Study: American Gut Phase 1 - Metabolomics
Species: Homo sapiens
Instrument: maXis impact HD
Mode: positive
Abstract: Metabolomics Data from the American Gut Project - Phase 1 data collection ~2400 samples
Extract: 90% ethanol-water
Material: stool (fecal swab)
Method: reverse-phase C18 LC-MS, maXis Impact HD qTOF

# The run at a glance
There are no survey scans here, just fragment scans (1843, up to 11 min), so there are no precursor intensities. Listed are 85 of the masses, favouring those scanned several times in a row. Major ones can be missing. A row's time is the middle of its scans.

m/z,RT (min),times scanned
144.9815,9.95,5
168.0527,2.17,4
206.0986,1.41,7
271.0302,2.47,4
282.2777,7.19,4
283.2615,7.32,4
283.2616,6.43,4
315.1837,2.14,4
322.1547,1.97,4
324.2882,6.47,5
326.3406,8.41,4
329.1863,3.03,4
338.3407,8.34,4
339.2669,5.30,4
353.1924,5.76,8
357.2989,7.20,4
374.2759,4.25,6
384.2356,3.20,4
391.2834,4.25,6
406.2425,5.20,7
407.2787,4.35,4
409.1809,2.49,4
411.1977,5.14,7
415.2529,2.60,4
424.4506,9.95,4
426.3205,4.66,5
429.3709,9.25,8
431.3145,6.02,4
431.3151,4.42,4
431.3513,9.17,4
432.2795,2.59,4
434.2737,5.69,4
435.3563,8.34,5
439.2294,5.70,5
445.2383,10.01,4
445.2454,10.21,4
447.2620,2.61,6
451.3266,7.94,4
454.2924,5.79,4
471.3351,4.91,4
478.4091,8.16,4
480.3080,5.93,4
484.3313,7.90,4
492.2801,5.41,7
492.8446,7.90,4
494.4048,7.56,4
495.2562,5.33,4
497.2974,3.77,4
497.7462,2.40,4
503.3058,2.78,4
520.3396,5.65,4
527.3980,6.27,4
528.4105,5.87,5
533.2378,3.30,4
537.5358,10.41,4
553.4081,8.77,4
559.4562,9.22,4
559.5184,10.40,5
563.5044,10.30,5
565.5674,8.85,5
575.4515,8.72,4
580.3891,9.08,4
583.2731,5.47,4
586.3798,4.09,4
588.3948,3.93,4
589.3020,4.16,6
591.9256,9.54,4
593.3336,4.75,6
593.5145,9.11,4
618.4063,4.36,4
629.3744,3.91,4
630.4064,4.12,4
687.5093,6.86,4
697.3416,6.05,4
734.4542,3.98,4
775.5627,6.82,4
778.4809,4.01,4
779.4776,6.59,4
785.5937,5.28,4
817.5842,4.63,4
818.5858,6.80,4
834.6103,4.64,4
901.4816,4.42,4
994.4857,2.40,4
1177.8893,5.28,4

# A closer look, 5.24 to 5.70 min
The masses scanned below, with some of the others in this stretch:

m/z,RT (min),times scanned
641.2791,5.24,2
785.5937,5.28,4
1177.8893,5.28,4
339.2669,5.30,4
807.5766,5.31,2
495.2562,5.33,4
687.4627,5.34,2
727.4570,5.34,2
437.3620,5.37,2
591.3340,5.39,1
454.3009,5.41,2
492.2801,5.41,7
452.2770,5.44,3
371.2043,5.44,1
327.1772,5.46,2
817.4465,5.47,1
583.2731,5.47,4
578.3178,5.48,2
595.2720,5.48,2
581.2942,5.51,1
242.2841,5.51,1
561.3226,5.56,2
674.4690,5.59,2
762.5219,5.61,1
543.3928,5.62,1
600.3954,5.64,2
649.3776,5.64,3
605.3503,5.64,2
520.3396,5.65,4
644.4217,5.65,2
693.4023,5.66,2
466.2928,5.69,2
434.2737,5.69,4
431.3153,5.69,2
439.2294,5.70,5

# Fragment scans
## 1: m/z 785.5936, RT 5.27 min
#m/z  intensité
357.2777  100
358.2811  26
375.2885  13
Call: Composition C48H81O8+; not identified further. (p = 1.00). Likely class: Steroids and steroid derivatives.
Peaks: 375.2885 C24H39O3+; 357.2777 C24H37O2+

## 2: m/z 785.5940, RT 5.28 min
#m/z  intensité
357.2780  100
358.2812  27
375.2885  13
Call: Composition C48H81O8+; not identified further. (p = 1.00). Likely class: Steroids and steroid derivatives.
Peaks: 375.2885 C24H39O3+; 357.2780 C24H37O2+

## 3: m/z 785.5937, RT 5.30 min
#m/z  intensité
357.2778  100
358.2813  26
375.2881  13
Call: Composition C48H81O8+; not identified further. (p = 1.00). Likely class: Steroids and steroid derivatives.
Peaks: 375.2881 C24H39O3+; 357.2778 C24H37O2+

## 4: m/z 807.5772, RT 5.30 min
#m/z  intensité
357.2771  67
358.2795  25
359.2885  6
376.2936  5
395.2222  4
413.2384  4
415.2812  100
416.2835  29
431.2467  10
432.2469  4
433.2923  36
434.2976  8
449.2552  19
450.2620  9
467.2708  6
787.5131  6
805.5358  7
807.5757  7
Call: Composition C48H80NaO8+; not identified further. (p = 1.00). Likely class: Steroids and steroid derivatives.
Peaks: 807.5757 C48H80NaO8+ precursor; 467.2708 C27H40NaO5+; 449.2552 C25H37O7+; 395.2222 C25H31O4+

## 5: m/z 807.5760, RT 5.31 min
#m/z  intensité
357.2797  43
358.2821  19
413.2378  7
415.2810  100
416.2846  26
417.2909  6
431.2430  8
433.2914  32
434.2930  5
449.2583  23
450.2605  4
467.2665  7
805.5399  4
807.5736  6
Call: Composition C48H80NaO8+; not identified further. (p = 1.00). Likely class: Steroids and steroid derivatives.
Peaks: 807.5736 C48H80NaO8+ precursor; 467.2665 C25H39O8+; 357.2797 C24H37O2+

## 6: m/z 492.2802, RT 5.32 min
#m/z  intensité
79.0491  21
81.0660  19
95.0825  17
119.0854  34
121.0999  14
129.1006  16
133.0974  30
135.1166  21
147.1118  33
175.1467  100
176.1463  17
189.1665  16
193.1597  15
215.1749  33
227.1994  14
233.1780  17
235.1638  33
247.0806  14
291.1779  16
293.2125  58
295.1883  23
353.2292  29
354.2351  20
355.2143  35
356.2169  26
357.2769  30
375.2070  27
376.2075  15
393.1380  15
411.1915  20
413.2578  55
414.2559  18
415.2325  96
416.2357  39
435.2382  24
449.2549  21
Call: Composition C23H42NO10+; not identified further. (p = 0.94).
Peaks: 415.2325 C21H35O8+ loss of C2H7NO2; 376.2075 C21H30NO5+; 353.2292 C20H33O5+ loss of C3H9NO5; 295.1883 C17H27O4+ loss of C6H15NO6; 291.1779 C14H27O6+; 247.0806 C10H15O7+; 227.1994 C14H27O2+; 193.1597 C13H21O+; 175.1467 C13H19+; 135.1166 C10H15+; 121.0999 C9H13+; 119.0854 C9H11+

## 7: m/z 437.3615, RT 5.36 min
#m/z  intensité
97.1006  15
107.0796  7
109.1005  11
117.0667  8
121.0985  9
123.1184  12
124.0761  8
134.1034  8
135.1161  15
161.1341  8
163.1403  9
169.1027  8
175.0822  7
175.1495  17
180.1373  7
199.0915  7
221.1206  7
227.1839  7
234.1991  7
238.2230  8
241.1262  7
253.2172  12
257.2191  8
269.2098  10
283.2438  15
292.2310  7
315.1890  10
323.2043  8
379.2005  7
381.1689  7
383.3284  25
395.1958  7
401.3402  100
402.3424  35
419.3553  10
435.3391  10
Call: Best ion formula, uncertain: C27H49O4+. (p = 0.88).
Peaks: 401.3402 C27H45O2+ loss of 2 H2O; 383.3284 C27H43O+ loss of 3 H2O; 269.2098 C16H29O3+ loss of C11H20O; 253.2172 C16H29O2+ loss of C11H20O2; 135.1161 C10H15+; 109.1005 C8H13+; 97.1006 C7H13+

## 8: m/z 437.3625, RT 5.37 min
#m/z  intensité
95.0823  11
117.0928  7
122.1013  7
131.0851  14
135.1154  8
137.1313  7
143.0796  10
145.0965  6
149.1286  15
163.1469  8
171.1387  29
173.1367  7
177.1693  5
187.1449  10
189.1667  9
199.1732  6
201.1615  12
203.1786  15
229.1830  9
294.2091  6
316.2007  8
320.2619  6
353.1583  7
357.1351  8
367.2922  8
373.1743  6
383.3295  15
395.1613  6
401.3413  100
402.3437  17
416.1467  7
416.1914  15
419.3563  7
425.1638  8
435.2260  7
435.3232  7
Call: Composition C27H49O4+; not identified further. (p = 0.95).
Peaks: 401.3413 C27H45O2+ loss of 2 H2O; 383.3295 C27H43O+ loss of 3 H2O; 203.1786 C15H23+; 201.1615 C15H21+; 187.1449 C14H19+; 171.1387 C10H19O2+; 163.1469 C12H19+; 137.1313 C10H17+; 135.1154 C10H15+; 131.0851 C10H11+

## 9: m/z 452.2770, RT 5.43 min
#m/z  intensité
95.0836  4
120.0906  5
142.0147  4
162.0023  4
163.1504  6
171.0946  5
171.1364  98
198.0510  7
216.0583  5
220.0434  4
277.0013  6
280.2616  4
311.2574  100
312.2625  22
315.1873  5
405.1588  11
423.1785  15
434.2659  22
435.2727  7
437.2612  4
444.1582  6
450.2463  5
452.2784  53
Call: Level 3: LPE 16:1 | C21H42NO7P | [M+H]+. The chain is known only by its carbons and double bonds.
Peaks: 452.2784 C21H43NO7P+ precursor; 434.2659 C21H41NO6P+ loss of H2O; 311.2574 C19H35O3+ loss of C2H8NO4P; 280.2616 C18H34NO+ loss of C3H9O6P; 198.0510 C5H13NO5P+; 171.1364 C10H19O2+; 95.0836 C7H11+

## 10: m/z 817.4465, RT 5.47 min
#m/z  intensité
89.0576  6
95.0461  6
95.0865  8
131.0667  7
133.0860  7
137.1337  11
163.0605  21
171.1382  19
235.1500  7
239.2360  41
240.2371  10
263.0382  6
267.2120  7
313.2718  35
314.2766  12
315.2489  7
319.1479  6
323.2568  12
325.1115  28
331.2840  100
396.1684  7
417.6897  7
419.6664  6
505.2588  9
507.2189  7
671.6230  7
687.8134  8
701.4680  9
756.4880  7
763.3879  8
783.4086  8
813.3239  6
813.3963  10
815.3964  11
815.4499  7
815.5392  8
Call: Low-mass fragments fit 95.0865 C7H11+, 89.0576 C4H9O2+. No formula scored well. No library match.

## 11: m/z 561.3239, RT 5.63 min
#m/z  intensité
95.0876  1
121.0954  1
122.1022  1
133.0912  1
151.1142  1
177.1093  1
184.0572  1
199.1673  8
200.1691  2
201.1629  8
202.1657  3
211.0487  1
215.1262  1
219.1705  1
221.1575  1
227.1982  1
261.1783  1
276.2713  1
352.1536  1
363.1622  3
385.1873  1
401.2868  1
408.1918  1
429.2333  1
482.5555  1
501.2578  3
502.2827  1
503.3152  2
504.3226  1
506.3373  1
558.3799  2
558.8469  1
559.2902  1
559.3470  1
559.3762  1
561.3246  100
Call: Ion C26H50NaO11+, likely [M+Na]+ of C26H50O11; structure open. A better scan would help confirm this. (p = 0.91).
Ranked candidates for C26H50O11 [M+Na]+: CCCCCCCCCC(=O)OCCOCCOCCOCCOCCOCCOCCOCC(=O)O: 0.42; not listed: 0.58
Peaks: 561.3246 C26H50NaO11+ precursor; 429.2333 C18H37O11+ loss of C8H13Na; 261.1783 C15H26NaO2+; 227.1982 C14H27O2+; 219.1705 C13H24NaO+; 201.1629 C15H21+; 199.1673 C12H23O2+; 177.1093 C8H17O4+

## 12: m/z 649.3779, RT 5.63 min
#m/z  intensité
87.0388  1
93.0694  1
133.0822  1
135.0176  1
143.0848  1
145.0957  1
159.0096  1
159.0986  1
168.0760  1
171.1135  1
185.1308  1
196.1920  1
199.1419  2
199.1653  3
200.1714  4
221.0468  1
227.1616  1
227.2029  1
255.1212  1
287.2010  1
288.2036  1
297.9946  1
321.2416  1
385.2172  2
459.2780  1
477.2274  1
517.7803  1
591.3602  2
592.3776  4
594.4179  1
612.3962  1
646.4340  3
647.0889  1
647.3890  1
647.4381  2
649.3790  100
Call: Best ion formula, uncertain: C30H58NaO13+. A better scan would help confirm this.

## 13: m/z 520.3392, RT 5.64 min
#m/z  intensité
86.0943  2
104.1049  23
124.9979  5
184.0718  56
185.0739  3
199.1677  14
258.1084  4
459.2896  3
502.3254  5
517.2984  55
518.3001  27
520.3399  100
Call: Ion C26H51NO7P+, likely [M+H]+ of C26H50NO7P; structure open. (p = 0.97). Likely class: Glycerophospholipids.
Peaks: 520.3399 C26H51NO7P+ precursor; 502.3254 C26H49NO6P+ loss of H2O; 459.2896 C24H44O6P+ loss of C2H7NO; 199.1677 C12H23O2+; 184.0718 C5H15NO4P+; 124.9979 C2H6O4P+; 104.1049 C5H14NO+; 86.0943 C5H12N+

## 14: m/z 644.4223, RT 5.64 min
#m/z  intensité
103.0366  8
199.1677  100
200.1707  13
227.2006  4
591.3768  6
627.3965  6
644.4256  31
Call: [M+NH4]+ of C30H58O13, probably CCCCCCCCCC(=O)OCCOCCOCCOCCOCCOCCOCCOCCOCCOCC(=O)O. (p = 0.76). Likely class: Carboxylic acids and derivatives.
Ranked candidates for C30H58O13 [M+NH4]+: CCCCCCCCCC(=O)OCCOCCOCCOCCOCCOCCOCCOCCOCCOCC(=O)O: 0.76; not listed: 0.24
Peaks: 644.4256 C30H62NO13+ precursor; 627.3965 C30H59O13+ loss of NH3; 591.3768 C30H55O11+ loss of 2 H2O + NH3; 227.2006 C14H27O2+; 199.1677 C12H23O2+ (piece *CCOC(=O)CCCCCCCCC); 103.0366 C4H7O3+ (piece *CCOCC(=O)O)

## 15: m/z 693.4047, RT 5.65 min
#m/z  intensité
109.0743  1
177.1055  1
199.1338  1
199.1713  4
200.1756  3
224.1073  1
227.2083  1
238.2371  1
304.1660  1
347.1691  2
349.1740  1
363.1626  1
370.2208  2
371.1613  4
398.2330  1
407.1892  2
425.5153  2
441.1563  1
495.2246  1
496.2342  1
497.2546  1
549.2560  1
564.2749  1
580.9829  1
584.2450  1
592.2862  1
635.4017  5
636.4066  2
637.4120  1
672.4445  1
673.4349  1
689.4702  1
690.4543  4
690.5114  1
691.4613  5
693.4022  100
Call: Best ion formula, uncertain: C32H62NaO14+. This ion alone may not settle the call.

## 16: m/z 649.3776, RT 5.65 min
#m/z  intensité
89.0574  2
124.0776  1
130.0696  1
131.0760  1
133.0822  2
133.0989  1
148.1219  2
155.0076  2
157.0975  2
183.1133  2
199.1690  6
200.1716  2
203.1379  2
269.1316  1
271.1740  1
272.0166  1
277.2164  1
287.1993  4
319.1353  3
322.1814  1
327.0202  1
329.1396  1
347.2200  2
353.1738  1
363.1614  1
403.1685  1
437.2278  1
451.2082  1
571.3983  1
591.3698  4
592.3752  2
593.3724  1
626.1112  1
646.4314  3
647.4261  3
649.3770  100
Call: Elutes with scan 14, and the two masses fit one molecule, C30H58O13, as [M+NH4]+ there and [M+Na]+ here. So this ion is probably C30H58NaO13+.
Peaks: 649.3770 C30H58NaO13+ precursor; 451.2082 C18H36NaO11+ loss of C12H22O2; 277.2164 C18H29O2+; 203.1379 C12H20NaO+; 199.1690 C12H23O2+; 89.0574 C4H9O2+

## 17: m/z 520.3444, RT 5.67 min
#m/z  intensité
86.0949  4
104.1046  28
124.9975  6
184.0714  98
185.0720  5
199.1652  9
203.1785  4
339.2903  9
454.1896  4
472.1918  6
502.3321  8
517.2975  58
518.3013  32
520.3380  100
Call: A weak lead: LPC 18:2, C26H50NO7P, [M+H]+. A better scan would help confirm this. (p = 0.56).
Peaks: 520.3380 C26H51NO7P+ precursor; 502.3321 C26H49NO6P+ loss of H2O; 203.1785 C15H23+; 184.0714 C5H15NO4P+; 124.9975 C2H6O4P+; 104.1046 C5H14NO+; 86.0949 C5H12N+

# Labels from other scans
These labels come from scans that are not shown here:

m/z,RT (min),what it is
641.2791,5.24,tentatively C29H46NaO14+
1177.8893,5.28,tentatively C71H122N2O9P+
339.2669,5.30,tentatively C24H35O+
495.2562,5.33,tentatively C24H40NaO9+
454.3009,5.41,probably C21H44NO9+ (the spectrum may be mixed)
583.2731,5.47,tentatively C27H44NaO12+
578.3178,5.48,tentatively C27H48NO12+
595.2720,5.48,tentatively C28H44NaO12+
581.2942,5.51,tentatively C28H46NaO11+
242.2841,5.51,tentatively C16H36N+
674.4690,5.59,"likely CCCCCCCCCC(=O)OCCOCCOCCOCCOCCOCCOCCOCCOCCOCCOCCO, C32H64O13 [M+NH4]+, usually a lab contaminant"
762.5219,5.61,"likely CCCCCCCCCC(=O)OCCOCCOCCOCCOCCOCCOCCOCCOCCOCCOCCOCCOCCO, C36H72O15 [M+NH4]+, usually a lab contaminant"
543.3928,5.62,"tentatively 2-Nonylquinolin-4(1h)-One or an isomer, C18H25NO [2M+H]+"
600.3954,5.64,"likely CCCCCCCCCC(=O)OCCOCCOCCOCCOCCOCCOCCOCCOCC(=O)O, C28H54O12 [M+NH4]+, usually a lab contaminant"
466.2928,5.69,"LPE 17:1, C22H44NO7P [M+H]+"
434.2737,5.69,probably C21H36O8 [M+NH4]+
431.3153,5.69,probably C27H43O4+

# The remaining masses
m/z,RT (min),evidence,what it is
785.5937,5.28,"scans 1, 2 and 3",C48H81O8+
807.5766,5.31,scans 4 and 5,C48H80NaO8+
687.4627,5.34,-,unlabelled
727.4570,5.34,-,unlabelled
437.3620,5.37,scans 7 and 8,tentatively C27H49O4+
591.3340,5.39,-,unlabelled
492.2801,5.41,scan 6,C23H42NO10+
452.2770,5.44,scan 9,"LPE 16:1, C21H42NO7P [M+H]+"
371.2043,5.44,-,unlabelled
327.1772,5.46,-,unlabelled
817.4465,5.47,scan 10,unlabelled
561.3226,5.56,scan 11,probably C26H50O11 [M+Na]+
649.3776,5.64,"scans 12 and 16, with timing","probably [M+Na]+ of the molecule that gives 644.4217 (C30H58O13), usually a lab contaminant"
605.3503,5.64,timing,"probably [M+Na]+ of the molecule that gives 600.3954 (C28H54O12), usually a lab contaminant"
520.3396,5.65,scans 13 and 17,"tentatively LPC 18:2, C26H50NO7P [M+H]+"
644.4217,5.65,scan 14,"likely CCCCCCCCCC(=O)OCCOCCOCCOCCOCCOCCOCCOCCOCCOCC(=O)O, C30H58O13 [M+NH4]+, usually a lab contaminant"
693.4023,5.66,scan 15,tentatively C32H62NaO14+
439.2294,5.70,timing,probably [M+Na]+ of the molecule that gives 434.2737 (C21H36O8)

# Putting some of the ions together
- At 5.64 min, 2 masses probably come from one molecule, likely CCCCCCCCCC(=O)OCCOCCOCCOCCOCCOCCOCCOCCOCC(=O)O (C28H54O12), usually a lab contaminant: 600.3954 [M+NH4]+ and 605.3503 [M+Na]+.
- At 5.65 min, 2 masses probably come from one molecule, likely CCCCCCCCCC(=O)OCCOCCOCCOCCOCCOCCOCCOCCOCCOCC(=O)O (C30H58O13), usually a lab contaminant: 644.4217 [M+NH4]+ and 649.3776 [M+Na]+.
- At 5.69 min, 2 masses probably come from one molecule, C21H36O8: 434.2737 [M+NH4]+ and 439.2294 [M+Na]+.